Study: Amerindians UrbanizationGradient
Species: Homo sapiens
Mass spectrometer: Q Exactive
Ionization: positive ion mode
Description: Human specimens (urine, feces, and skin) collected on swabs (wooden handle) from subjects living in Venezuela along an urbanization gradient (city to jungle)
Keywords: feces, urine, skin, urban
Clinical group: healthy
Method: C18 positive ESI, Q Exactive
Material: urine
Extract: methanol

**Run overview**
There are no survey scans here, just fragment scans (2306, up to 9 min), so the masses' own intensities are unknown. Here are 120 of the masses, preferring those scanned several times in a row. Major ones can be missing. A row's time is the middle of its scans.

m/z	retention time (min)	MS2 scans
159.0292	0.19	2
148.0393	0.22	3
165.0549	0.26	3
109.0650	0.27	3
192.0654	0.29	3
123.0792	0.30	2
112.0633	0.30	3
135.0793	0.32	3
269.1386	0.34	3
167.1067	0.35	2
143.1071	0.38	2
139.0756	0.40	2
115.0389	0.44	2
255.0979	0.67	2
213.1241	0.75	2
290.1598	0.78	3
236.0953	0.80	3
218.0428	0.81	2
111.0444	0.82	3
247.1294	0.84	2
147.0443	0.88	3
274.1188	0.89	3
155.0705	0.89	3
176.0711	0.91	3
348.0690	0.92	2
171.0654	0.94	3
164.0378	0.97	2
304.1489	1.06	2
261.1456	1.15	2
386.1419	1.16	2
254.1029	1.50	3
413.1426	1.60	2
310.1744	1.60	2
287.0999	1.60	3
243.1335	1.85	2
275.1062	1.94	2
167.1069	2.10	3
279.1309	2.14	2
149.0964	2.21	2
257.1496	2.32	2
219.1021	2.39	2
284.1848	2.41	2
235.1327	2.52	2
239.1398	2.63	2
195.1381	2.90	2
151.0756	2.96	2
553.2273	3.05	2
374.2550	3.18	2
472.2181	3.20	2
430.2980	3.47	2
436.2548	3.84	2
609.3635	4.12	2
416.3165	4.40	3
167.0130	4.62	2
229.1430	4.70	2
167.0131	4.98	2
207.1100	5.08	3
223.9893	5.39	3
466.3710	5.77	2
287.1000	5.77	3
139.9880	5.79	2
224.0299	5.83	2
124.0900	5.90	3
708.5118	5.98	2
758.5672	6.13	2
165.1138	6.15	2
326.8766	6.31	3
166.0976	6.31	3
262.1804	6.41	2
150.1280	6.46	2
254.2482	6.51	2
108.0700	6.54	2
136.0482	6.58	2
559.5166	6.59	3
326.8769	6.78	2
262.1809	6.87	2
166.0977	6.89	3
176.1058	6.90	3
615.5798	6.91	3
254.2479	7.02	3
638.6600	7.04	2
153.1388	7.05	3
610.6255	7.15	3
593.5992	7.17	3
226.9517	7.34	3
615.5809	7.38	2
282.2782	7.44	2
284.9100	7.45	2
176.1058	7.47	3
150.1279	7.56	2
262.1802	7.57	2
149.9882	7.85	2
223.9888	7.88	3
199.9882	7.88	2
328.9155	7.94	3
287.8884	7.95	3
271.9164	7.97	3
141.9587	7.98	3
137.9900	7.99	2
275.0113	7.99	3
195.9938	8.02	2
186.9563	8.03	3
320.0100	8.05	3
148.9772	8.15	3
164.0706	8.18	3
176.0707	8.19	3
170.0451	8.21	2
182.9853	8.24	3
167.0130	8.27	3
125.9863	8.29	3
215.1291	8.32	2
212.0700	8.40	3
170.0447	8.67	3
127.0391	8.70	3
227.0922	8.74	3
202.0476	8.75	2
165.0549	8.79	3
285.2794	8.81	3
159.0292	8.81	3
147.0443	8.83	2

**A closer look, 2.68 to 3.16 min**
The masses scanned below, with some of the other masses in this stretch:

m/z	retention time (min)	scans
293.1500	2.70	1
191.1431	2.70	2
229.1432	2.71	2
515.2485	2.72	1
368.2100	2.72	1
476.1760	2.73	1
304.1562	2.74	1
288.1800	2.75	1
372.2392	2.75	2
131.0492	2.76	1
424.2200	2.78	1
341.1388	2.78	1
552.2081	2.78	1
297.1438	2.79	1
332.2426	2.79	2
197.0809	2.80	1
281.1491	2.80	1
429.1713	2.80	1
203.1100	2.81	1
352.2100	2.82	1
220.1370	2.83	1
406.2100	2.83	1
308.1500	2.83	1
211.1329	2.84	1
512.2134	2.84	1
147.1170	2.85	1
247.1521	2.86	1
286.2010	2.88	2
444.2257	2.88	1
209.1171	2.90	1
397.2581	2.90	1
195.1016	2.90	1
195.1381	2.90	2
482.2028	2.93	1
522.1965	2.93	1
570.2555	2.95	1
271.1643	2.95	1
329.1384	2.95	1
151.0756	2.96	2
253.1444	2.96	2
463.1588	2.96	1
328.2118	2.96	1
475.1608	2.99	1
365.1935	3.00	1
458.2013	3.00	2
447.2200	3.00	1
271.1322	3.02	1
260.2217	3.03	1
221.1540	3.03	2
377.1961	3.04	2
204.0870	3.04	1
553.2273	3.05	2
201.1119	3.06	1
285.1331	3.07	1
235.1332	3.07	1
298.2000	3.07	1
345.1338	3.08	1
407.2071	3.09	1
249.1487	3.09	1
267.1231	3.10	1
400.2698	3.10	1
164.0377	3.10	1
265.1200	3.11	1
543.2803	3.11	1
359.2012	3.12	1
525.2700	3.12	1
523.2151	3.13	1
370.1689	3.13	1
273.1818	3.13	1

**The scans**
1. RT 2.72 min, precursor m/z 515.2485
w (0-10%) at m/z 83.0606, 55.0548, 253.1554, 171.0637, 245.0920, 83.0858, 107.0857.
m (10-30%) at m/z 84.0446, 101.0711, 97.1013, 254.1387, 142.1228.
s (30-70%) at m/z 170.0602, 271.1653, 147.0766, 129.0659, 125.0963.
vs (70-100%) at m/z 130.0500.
Best ion formula, uncertain: C26H35N4O7+. (p = 0.81). Likely class: Carboxylic acids and derivatives.
Fragment ions: 271.1653 = C13H23N2O4+; 254.1387 = C13H20NO4+; 253.1554 = C13H21N2O3+; 170.0602 = C11H8NO+; 147.0766 = C5H11N2O3+; 142.1228 = C8H16NO+; 130.0500 = C5H8NO3+; 129.0659 = C5H9N2O2+; 125.0963 = C8H13O+; 101.0711 = C4H9N2O+; 97.1013 = C7H13+; 84.0446 = C4H6NO+; 83.0606 = C4H7N2+; 55.0548 = C4H7+

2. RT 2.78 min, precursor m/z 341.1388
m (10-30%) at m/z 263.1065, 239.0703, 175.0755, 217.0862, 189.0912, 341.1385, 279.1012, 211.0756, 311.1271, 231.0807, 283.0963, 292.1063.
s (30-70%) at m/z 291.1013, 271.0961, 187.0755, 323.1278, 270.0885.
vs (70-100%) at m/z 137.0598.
The ion is C20H21O5+. (p = 1.00).
Fragment ions: 341.1385 = C20H21O5+ (precursor); 323.1278 = C20H19O4+; 311.1271 = C19H19O4+; 291.1013 = C19H15O3+; 283.0963 = C17H15O4+; 279.1012 = C18H15O3+; 271.0961 = C16H15O4+; 270.0885 = C16H14O4+•; 263.1065 = C18H15O2+; 239.0703 = C15H11O3+; 231.0807 = C17H11O+; 217.0862 = C13H13O3+; 211.0756 = C14H11O2+; 189.0912 = C12H13O2+; 187.0755 = C12H11O2+; 175.0755 = C11H11O2+; 137.0598 = C8H9O2+

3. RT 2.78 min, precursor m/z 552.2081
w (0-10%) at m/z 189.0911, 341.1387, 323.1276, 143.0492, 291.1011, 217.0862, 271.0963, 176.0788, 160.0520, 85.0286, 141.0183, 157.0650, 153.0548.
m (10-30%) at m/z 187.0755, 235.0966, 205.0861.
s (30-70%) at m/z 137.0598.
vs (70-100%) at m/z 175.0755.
C26H34NO12+; most likely C26H30O12 as [M+NH4]+. No structure assigned. (p = 1.00). Likely class: Lignan glycosides.
Fragment ions: 341.1387 = C20H21O5+; 323.1276 = C20H19O4+; 291.1011 = C19H15O3+; 271.0963 = C16H15O4+; 235.0966 = C13H15O4+; 217.0862 = C13H13O3+; 205.0861 = C12H13O3+; 189.0911 = C12H13O2+; 187.0755 = C12H11O2+; 175.0755 = C11H11O2+; 143.0492 = C10H7O+; 137.0598 = C8H9O2+
Structure candidates for C26H30O12 [M+NH4]+, most likely first: COc1cc(C2OCC3C(c4ccc(OC5OC(C(=O)O)C(O)C(O)C5O)c(OC)c4)OCC23)ccc1O (in silico): 12%; something else: 88%

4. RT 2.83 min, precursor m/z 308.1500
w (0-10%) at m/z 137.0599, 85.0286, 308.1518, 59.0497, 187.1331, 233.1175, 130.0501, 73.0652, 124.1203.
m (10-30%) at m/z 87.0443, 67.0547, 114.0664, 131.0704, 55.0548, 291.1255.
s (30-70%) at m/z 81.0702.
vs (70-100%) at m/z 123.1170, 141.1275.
Level 4: C16H18O5 | [M+NH4]+.
Fragment ions: 308.1518 = C16H22NO5+ (precursor); 233.1175 = C14H17O3+; 187.1331 = C10H19O3+; 141.1275 = C9H17O+; 137.0599 = C8H9O2+; 131.0704 = C6H11O3+; 123.1170 = C9H15+; 87.0443 = C4H7O2+; 85.0286 = C4H5O2+; 81.0702 = C6H9+; 73.0652 = C4H9O+; 67.0547 = C5H7+; 59.0497 = C3H7O+; 55.0548 = C4H7+

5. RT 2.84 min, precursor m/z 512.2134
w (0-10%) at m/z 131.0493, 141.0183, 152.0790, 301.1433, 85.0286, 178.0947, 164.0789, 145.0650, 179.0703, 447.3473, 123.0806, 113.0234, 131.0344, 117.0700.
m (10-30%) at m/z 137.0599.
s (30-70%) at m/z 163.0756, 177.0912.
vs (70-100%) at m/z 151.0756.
C24H34NO11+; most likely C24H30O11 as [M+NH4]+. No structure assigned. (p = 0.98).
Fragment ions: 177.0912 = C11H13O2+; 163.0756 = C10H11O2+; 151.0756 = C9H11O2+; 141.0183 = C6H5O4+; 137.0599 = C8H9O2+; 131.0493 = C9H7O+

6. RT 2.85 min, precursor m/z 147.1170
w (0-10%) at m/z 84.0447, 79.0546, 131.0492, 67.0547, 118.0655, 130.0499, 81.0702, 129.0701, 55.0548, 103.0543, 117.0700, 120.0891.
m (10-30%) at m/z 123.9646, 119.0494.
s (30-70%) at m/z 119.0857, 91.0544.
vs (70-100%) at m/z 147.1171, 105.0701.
The ion is C11H15+. (p = 1.00).
Fragment ions: 147.1171 = C11H15+ (precursor); 119.0857 = C9H11+; 117.0700 = C9H9+; 105.0701 = C8H9+; 103.0543 = C8H7+; 91.0544 = C7H7+; 81.0702 = C6H9+; 79.0546 = C6H7+; 67.0547 = C5H7+; 55.0548 = C4H7+

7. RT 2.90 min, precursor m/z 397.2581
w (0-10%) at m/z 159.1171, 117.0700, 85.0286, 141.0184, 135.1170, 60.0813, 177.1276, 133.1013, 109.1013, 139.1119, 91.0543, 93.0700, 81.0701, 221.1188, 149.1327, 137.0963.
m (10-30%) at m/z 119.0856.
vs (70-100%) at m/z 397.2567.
Small ions: 159.1171 C12H15+, 149.1327 C11H17+, 139.1119 C9H15O+, 137.0963 C9H13O+, 135.1170 C10H15+, 133.1013 C10H13+, 119.0856 C9H11+, 117.0700 C9H9+, 109.1013 C8H13+, 93.0700 C7H9+, 91.0543 C7H7+, 85.0286 C4H5O2+, 81.0701 C6H9+, 60.0813 C3H10N+.

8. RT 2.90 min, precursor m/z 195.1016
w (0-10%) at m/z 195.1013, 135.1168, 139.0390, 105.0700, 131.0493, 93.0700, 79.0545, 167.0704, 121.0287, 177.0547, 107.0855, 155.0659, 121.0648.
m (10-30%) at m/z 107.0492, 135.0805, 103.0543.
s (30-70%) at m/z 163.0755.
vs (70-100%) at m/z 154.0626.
C11H14O3, seen as [M+H]+. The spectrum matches 4-Allyl-2,6-dimethoxyphenol, C=CCc1cc(OC)c(O)c(OC)c1 (MSI level 2). Regioisomers cannot be ruled out by MS2. Compound class: Phenols.
Fragment ions: 195.1013 = C11H15O3+ (precursor); 167.0704 = C9H11O3+; 163.0755 = C10H11O2+; 154.0626 = C8H10O3+•; 139.0390 = C7H7O3+; 135.0805 = C9H11O+; 131.0493 = C9H7O+; 121.0648 = C8H9O+; 107.0492 = C7H7O+ hydroxybenzyl; 105.0700 = C8H9+; 103.0543 = C8H7+; 79.0545 = C6H7+

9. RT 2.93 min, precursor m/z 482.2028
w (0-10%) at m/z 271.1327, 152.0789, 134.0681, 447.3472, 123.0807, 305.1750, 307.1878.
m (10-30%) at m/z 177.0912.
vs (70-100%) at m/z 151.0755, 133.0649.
C23H32NO10+; most likely C23H28O10 as [M+NH4]+. No structure assigned. (p = 0.95).
Fragment ions: 271.1327 = C17H19O3+; 177.0912 = C11H13O2+; 151.0755 = C9H11O2+; 133.0649 = C9H9O+

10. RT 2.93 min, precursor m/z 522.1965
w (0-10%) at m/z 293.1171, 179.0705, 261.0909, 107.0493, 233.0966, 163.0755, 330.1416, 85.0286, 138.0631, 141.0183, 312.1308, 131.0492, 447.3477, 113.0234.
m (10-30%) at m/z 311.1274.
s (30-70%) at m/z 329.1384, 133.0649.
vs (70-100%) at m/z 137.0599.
C25H32NO11+; most likely C25H28O11 as [M+NH4]+. No structure assigned. (p = 0.99). Likely class: Lignan glycosides.
Fragment ions: 329.1384 = C19H21O5+; 311.1274 = C19H19O4+; 293.1171 = C19H17O3+; 261.0909 = C18H13O2+; 179.0705 = C10H11O3+; 137.0599 = C8H9O2+; 133.0649 = C9H9O+; 107.0493 = C7H7O+

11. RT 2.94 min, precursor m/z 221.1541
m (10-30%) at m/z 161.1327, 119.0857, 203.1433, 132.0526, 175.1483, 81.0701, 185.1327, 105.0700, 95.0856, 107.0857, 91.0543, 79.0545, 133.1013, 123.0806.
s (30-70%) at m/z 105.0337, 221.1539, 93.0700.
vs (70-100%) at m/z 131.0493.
The ion is C14H21O2+. (p = 1.00).
Fragment ions: 221.1539 = C14H21O2+ (precursor); 203.1433 = C14H19O+; 185.1327 = C14H17+; 175.1483 = C13H19+; 161.1327 = C12H17+; 133.1013 = C10H13+; 123.0806 = C8H11O+; 119.0857 = C9H11+; 107.0857 = C8H11+; 105.0700 = C8H9+; 105.0337 = C7H5O+; 95.0856 = C7H11+; 93.0700 = C7H9+; 91.0543 = C7H7+; 81.0701 = C6H9+; 79.0545 = C6H7+

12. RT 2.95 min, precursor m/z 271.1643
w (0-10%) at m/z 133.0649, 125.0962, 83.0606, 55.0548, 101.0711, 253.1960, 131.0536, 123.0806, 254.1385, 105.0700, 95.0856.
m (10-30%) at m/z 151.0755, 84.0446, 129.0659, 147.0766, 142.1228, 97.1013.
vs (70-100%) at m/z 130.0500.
Lipid FA 8:1 amide of glutamine (C13H22N2O4, [M+H]+), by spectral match. Compound class: N-acyl amide.
Fragment ions: 254.1385 = C13H20NO4+; 147.0766 = C5H11N2O3+; 142.1228 = C8H16NO+; 130.0500 = C5H8NO3+; 129.0659 = C5H9N2O2+; 125.0962 = C8H13O+; 101.0711 = C4H9N2O+; 97.1013 = C7H13+; 84.0446 = C4H6NO+; 83.0606 = C4H7N2+; 55.0548 = C4H7+

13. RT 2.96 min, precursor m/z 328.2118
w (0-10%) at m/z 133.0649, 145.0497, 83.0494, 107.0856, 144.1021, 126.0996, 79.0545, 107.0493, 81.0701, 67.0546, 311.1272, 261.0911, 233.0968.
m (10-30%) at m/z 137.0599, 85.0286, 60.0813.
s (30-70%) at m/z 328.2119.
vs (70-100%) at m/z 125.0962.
Best ion formula, uncertain: C17H30NO5+. (p = 0.66).
Fragment ions: 328.2119 = C17H30NO5+ (precursor); 145.0497 = C6H9O4+; 137.0599 = C8H9O2+; 133.0649 = C9H9O+; 125.0962 = C8H13O+; 85.0286 = C4H5O2+; 83.0494 = C5H7O+; 60.0813 = C3H10N+

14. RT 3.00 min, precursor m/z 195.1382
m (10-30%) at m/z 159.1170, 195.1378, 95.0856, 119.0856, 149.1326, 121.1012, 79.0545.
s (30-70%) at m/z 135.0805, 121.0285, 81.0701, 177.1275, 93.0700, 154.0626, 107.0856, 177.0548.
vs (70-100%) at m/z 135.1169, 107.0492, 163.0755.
C12H19O2+; most likely C12H18O2 as [M+H]+. No structure assigned. (p = 0.76).
Fragment ions: 195.1378 = C12H19O2+ (precursor); 177.1275 = C12H17O+; 159.1170 = C12H15+; 149.1326 = C11H17+; 135.1169 = C10H15+; 135.0805 = C9H11O+; 121.1012 = C9H13+; 119.0856 = C9H11+; 107.0856 = C8H11+; 107.0492 = C7H7O+; 95.0856 = C7H11+; 93.0700 = C7H9+; 81.0701 = C6H9+; 79.0545 = C6H7+

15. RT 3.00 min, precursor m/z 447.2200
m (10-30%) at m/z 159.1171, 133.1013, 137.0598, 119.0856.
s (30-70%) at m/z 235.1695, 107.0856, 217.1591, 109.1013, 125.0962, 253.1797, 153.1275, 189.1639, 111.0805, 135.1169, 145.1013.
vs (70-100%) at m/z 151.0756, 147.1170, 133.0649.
C21H35O10+; most likely C21H34O10 as [M+H]+. No structure assigned. (p = 0.75).
Fragment ions: 253.1797 = C15H25O3+; 235.1695 = C15H23O2+; 217.1591 = C15H21O+; 189.1639 = C14H21+; 159.1171 = C12H15+; 153.1275 = C10H17O+; 151.0756 = C9H11O2+; 147.1170 = C11H15+; 145.1013 = C11H13+; 137.0598 = C8H9O2+; 135.1169 = C10H15+; 133.1013 = C10H13+; 133.0649 = C9H9O+; 125.0962 = C8H13O+; 119.0856 = C9H11+; 111.0805 = C7H11O+; 109.1013 = C8H13+; 107.0856 = C8H11+

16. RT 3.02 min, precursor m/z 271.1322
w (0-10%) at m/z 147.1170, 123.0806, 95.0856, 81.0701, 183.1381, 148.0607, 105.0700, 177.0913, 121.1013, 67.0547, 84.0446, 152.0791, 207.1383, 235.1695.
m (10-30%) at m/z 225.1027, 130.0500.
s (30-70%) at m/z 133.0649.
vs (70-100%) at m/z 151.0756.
Best ion formula, uncertain: C17H19O3+. (p = 0.53).
Fragment ions: 177.0913 = C11H13O2+; 151.0756 = C9H11O2+; 147.1170 = C11H15+; 133.0649 = C9H9O+; 123.0806 = C8H11O+; 121.1013 = C9H13+; 105.0700 = C8H9+; 95.0856 = C7H11+; 81.0701 = C6H9+; 67.0547 = C5H7+

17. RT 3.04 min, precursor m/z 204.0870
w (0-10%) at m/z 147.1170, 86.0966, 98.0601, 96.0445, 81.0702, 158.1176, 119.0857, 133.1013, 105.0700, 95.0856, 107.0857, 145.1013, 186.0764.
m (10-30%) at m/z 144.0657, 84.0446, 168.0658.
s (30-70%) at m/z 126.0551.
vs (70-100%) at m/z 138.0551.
Likely N-acetylglucosamine, CC(=O)NC1C(O)OC(CO)C(O)C1O or a close isomer (C8H15NO6, [M+H-H2O]+). (p = 0.73). Likely class: Organooxygen compounds.
Fragment ions: 186.0764 = C8H12NO4+; 168.0658 = C8H10NO3+; 144.0657 = C6H10NO3+; 138.0551 = C7H8NO2+; 126.0551 = C6H8NO2+; 98.0601 = C5H8NO+; 96.0445 = C5H6NO+; 95.0856 = C7H11+; 86.0966 = C5H12N+; 84.0446 = C4H6NO+; 81.0702 = C6H9+
Structure candidates for C8H15NO6 [M+H-H2O]+, most likely first: N-acetylglucosamine, CC(=O)NC1C(O)OC(CO)C(O)C1O: 43%; N-Acetyl-D-Mannosamine, CC(=O)NC(C=O)C(O)C(O)C(O)CO: 5%; something else: 52%

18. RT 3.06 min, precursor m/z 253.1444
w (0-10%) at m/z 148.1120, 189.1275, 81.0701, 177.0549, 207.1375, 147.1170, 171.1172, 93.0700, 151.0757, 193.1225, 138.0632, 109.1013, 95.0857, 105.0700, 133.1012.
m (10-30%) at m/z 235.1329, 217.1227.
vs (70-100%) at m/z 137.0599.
C14H21O4+; most likely C14H20O4 as [M+H]+. No structure assigned. (p = 0.86).
Fragment ions: 235.1329 = C14H19O3+; 217.1227 = C14H17O2+; 207.1375 = C13H19O2+; 189.1275 = C13H17O+; 147.1170 = C11H15+; 137.0599 = C8H9O2+; 81.0701 = C6H9+

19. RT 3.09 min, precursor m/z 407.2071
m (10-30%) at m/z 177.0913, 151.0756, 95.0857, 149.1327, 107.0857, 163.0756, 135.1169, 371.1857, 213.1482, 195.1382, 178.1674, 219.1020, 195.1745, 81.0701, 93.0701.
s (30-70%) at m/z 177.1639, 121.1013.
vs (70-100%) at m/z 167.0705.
Losses from the precursor: 2 H2O to 371.1857. Candidate ion formulas, none certain: C22H31O7+ 0.84. Top candidate: [M+H]+ of C22H30O7. Under C22H31O7+: fragments: 371.1857 C22H27O5+, 219.1020 C13H15O3+, 213.1482 C12H21O3+, 195.1745 C13H23O+, 195.1382 C12H19O2+, 177.1639 C13H21+, 177.0913 C11H13O2+, 167.0705 C9H11O3+, 163.0756 C10H11O2+, 151.0756 C9H11O2+, 149.1327 C11H17+, 135.1169 C10H15+, 121.1013 C9H13+, 107.0857 C8H11+, 95.0857 C7H11+, 93.0701 C7H9+, 81.0701 C6H9+.

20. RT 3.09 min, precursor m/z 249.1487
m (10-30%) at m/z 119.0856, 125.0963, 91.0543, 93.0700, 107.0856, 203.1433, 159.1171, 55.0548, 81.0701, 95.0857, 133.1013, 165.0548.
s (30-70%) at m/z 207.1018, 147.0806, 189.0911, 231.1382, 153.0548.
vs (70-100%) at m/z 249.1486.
C15H21O3+; most likely C15H20O3 as [M+H]+. No structure assigned. (p = 0.82).
Fragment ions: 249.1486 = C15H21O3+ (precursor); 231.1382 = C15H19O2+; 207.1018 = C12H15O3+; 203.1433 = C14H19O+; 189.0911 = C12H13O2+; 165.0548 = C9H9O3+; 159.1171 = C12H15+; 153.0548 = C8H9O3+; 147.0806 = C10H11O+; 133.1013 = C10H13+; 125.0963 = C8H13O+; 119.0856 = C9H11+; 107.0856 = C8H11+; 95.0857 = C7H11+; 93.0700 = C7H9+; 91.0543 = C7H7+; 81.0701 = C6H9+; 55.0548 = C4H7+

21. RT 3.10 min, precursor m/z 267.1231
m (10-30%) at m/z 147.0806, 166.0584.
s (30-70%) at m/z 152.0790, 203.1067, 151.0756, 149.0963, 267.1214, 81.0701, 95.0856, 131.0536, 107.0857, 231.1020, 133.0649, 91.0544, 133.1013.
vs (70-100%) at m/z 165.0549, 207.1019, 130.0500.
The ion is C14H19O5+. This scan alone may not settle the call. (p = 0.95).
Fragment ions: 267.1214 = C14H19O5+ (precursor); 231.1020 = C14H15O3+; 207.1019 = C12H15O3+; 203.1067 = C13H15O2+; 165.0549 = C9H9O3+; 151.0756 = C9H11O2+; 149.0963 = C10H13O+; 147.0806 = C10H11O+; 133.1013 = C10H13+; 133.0649 = C9H9O+; 107.0857 = C8H11+; 95.0856 = C7H11+; 91.0544 = C7H7+; 81.0701 = C6H9+

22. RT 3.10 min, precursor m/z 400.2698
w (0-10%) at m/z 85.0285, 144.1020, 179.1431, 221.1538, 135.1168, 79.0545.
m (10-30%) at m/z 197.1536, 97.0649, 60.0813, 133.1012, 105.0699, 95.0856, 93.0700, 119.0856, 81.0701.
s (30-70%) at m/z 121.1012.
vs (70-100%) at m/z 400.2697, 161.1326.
Tentatively the lipid CAR 14:2;O2 (C21H37NO6, [M+H]+). (p = 0.59).
Fragment ions: 400.2697 = C21H38NO6+ (precursor); 221.1538 = C14H21O2+; 197.1536 = C12H21O2+; 179.1431 = C12H19O+; 161.1326 = C12H17+; 144.1020 = C7H14NO2+; 135.1168 = C10H15+; 133.1012 = C10H13+; 121.1012 = C9H13+; 119.0856 = C9H11+; 105.0699 = C8H9+; 97.0649 = C6H9O+; 95.0856 = C7H11+; 93.0700 = C7H9+; 85.0285 = C4H5O2+; 81.0701 = C6H9+; 79.0545 = C6H7+; 60.0813 = C3H10N+

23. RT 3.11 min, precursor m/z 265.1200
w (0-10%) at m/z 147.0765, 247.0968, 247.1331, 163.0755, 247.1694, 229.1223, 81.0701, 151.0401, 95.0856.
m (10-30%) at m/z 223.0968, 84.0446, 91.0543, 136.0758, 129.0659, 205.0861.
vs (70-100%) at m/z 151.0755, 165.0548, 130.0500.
Best ion formula, uncertain: C13H17N2O4+. (p = 0.70).
Fragment ions: 223.0968 = C12H15O4+; 205.0861 = C12H13O3+; 165.0548 = C9H9O3+; 163.0755 = C10H11O2+; 151.0755 = C9H11O2+; 151.0401 = C8H7O3+; 147.0765 = C5H11N2O3+; 136.0758 = C8H10NO+; 130.0500 = C5H8NO3+; 129.0659 = C5H9N2O2+; 95.0856 = C7H11+; 91.0543 = C7H7+; 84.0446 = C4H6NO+; 81.0701 = C6H9+

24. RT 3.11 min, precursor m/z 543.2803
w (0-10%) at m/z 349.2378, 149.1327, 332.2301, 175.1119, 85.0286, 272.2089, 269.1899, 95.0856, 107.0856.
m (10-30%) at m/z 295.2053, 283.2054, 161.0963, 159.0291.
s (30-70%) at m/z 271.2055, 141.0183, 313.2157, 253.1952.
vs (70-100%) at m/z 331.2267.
C27H43O11+; most likely C27H42O11 as [M+H]+. No structure assigned. (p = 0.91). Likely class: Steroids and steroid derivatives.
Fragment ions: 349.2378 = C21H33O4+; 331.2267 = C21H31O3+; 313.2157 = C21H29O2+; 295.2053 = C21H27O+; 283.2054 = C20H27O+; 271.2055 = C19H27O+; 269.1899 = C19H25O+; 253.1952 = C19H25+; 175.1119 = C12H15O+; 161.0963 = C11H13O+; 159.0291 = C6H7O5+; 149.1327 = C11H17+; 141.0183 = C6H5O4+; 107.0856 = C8H11+; 95.0856 = C7H11+; 85.0286 = C4H5O2+
Structure candidates for C27H42O11 [M+H]+, most likely first: CC12CCC(OC3OC(C(=O)O)C(O)C(O)C3O)CC1CCC1C2C(=O)CC2(C)C1CCC2(O)C(O)CO: 23%; Cortolone-3-glucuronide, CC12CC(OC3OC(C(=O)O)C(O)C(O)C3O)CCC1CCC1C2C(=O)CC2(C)C1CCC2(O)C(O)CO: 13%; CC12CCC(O)CC1CCC1C2C(O)CC2(C)C1CCC2(O)C(=O)COC1OC(C(=O)O)C(O)C(O)C1O: 5%; something else: 59%

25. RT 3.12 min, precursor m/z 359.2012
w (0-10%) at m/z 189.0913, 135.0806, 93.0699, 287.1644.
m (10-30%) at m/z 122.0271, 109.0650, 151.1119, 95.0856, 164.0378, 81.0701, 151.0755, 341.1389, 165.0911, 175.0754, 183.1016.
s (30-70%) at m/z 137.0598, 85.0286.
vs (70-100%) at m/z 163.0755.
Small ions: 151.1119 C10H15O+, 109.0650 C7H9O+, 95.0856 C7H11+, 93.0699 C7H9+, 85.0286 C4H5O2+, 81.0701 C6H9+. Candidate ion formulas, none certain: C17H31N2O4S+ 0.10.

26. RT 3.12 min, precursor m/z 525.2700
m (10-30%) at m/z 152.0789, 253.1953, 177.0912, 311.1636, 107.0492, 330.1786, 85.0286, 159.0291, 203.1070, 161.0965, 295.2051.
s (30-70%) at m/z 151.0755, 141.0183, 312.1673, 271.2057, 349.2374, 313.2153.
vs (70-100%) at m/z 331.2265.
Best ion formula, uncertain: C27H41O10+. (p = 0.69).
Fragment ions: 349.2374 = C21H33O4+; 331.2265 = C21H31O3+; 313.2153 = C21H29O2+; 295.2051 = C21H27O+; 271.2057 = C19H27O+; 253.1953 = C19H25+; 203.1070 = C13H15O2+; 177.0912 = C11H13O2+; 161.0965 = C11H13O+; 159.0291 = C6H7O5+; 151.0755 = C9H11O2+; 141.0183 = C6H5O4+; 107.0492 = C7H7O+; 85.0286 = C4H5O2+

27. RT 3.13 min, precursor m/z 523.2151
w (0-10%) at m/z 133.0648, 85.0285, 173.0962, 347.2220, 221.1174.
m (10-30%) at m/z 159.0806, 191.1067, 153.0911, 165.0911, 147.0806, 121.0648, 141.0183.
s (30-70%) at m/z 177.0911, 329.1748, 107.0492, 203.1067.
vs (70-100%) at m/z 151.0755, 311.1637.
Small ions: 85.0285 C4H5O2+. Candidate ion formulas, none certain: C21H35N2O13+ 0.38; C24H36NaO11+ 0.10.

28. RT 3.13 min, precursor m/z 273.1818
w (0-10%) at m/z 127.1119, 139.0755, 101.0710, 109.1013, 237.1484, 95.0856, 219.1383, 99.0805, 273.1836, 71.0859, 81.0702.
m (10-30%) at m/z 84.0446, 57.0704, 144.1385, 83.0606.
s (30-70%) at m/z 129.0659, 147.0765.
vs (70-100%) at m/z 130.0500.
[M+H]+ of C13H24N2O4, probably N-octanoylglutamine, CCCCCCCC(=O)NC(CCC(N)=O)C(=O)O. (p = 0.73). Likely class: Carboxylic acids and derivatives.
Fragment ions: 273.1836 = C13H25N2O4+ (precursor); 147.0765 = C5H11N2O3+ (piece *NC(CCC(N)=O)C(=O)O); 144.1385 = C8H18NO+ (piece *NC(=O)CCCCCCC); 139.0755 = C8H11O2+; 130.0500 = C5H8NO3+ (piece *C(CCC(N)=O)C(=O)O); 129.0659 = C5H9N2O2+; 127.1119 = C8H15O+ (piece *C(=O)CCCCCCC); 109.1013 = C8H13+; 101.0710 = C4H9N2O+; 99.0805 = C6H11O+; 95.0856 = C7H11+; 84.0446 = C4H6NO+; 83.0606 = C4H7N2+; 71.0859 = C5H11+ (piece *CCCCC); 57.0704 = C4H9+ (piece *CCCC)
Structure candidates for C13H24N2O4 [M+H]+, most likely first: N-octanoylglutamine, CCCCCCCC(=O)NC(CCC(N)=O)C(=O)O: 73%; something else: 27%

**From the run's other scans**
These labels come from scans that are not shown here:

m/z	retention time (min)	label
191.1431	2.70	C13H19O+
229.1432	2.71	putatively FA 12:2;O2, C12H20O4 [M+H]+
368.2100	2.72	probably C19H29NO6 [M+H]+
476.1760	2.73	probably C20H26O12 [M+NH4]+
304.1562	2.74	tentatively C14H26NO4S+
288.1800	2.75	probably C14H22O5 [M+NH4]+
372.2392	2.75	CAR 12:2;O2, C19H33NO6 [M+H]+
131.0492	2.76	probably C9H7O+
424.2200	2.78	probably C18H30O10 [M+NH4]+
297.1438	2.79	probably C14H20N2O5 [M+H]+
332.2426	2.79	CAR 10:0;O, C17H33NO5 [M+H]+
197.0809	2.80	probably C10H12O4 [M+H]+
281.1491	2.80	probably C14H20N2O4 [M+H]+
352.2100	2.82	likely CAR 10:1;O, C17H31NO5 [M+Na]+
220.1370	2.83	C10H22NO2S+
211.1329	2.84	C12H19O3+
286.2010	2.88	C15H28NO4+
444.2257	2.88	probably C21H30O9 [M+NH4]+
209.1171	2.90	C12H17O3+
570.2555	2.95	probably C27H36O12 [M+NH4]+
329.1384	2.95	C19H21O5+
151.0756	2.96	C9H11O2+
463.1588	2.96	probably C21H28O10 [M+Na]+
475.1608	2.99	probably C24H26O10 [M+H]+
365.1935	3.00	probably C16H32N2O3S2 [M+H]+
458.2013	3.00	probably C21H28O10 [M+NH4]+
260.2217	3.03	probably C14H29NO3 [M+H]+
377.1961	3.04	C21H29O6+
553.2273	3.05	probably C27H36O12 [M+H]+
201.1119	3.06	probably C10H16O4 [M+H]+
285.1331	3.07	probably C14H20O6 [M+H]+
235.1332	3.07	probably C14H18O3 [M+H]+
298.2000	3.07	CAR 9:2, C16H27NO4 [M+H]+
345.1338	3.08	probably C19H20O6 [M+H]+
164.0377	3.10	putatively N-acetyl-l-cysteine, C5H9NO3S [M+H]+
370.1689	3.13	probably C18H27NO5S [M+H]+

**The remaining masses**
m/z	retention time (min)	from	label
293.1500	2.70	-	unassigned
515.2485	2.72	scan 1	tentatively C26H35N4O7+
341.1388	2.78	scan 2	C20H21O5+
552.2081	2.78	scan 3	probably C26H30O12 [M+NH4]+
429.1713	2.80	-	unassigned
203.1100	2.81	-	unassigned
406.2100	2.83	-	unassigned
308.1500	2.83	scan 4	probably C16H18O5 [M+NH4]+
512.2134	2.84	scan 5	probably C24H30O11 [M+NH4]+
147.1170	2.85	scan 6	C11H15+
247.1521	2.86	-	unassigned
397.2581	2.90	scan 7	unassigned
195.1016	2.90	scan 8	putatively 4-Allyl-2,6-dimethoxyphenol, C11H14O3 [M+H]+
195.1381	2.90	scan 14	probably C12H18O2 [M+H]+
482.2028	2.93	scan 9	probably C23H28O10 [M+NH4]+
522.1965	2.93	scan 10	probably C25H28O11 [M+NH4]+
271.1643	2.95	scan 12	putatively FA 8:1 amide of glutamine, C13H22N2O4 [M+H]+
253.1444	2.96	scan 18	probably C14H20O4 [M+H]+
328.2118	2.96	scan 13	tentatively C17H30NO5+
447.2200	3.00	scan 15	probably C21H34O10 [M+H]+
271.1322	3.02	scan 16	tentatively C17H19O3+
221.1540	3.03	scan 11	C14H21O2+
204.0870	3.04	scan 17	likely N-acetylglucosamine or an isomer, C8H15NO6 [M+H-H2O]+
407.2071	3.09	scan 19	unassigned
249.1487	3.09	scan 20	probably C15H20O3 [M+H]+
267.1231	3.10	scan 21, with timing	probably [M+H-H2O]+ of the molecule that gives 285.1331 (C14H20O6)
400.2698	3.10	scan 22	tentatively CAR 14:2;O2, C21H37NO6 [M+H]+
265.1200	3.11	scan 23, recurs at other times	tentatively C13H17N2O4+ (perhaps background, or a peak's tail)
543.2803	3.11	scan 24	probably C27H42O11 [M+H]+
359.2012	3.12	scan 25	unassigned
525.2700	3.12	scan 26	tentatively C27H41O10+
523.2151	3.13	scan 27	unassigned
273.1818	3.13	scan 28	likely N-octanoylglutamine, C13H24N2O4 [M+H]+

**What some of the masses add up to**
- At 3.07 min, 2 masses probably come from one molecule, C14H20O6: 285.1331 [M+H]+ and 267.1231 [M+H-H2O]+.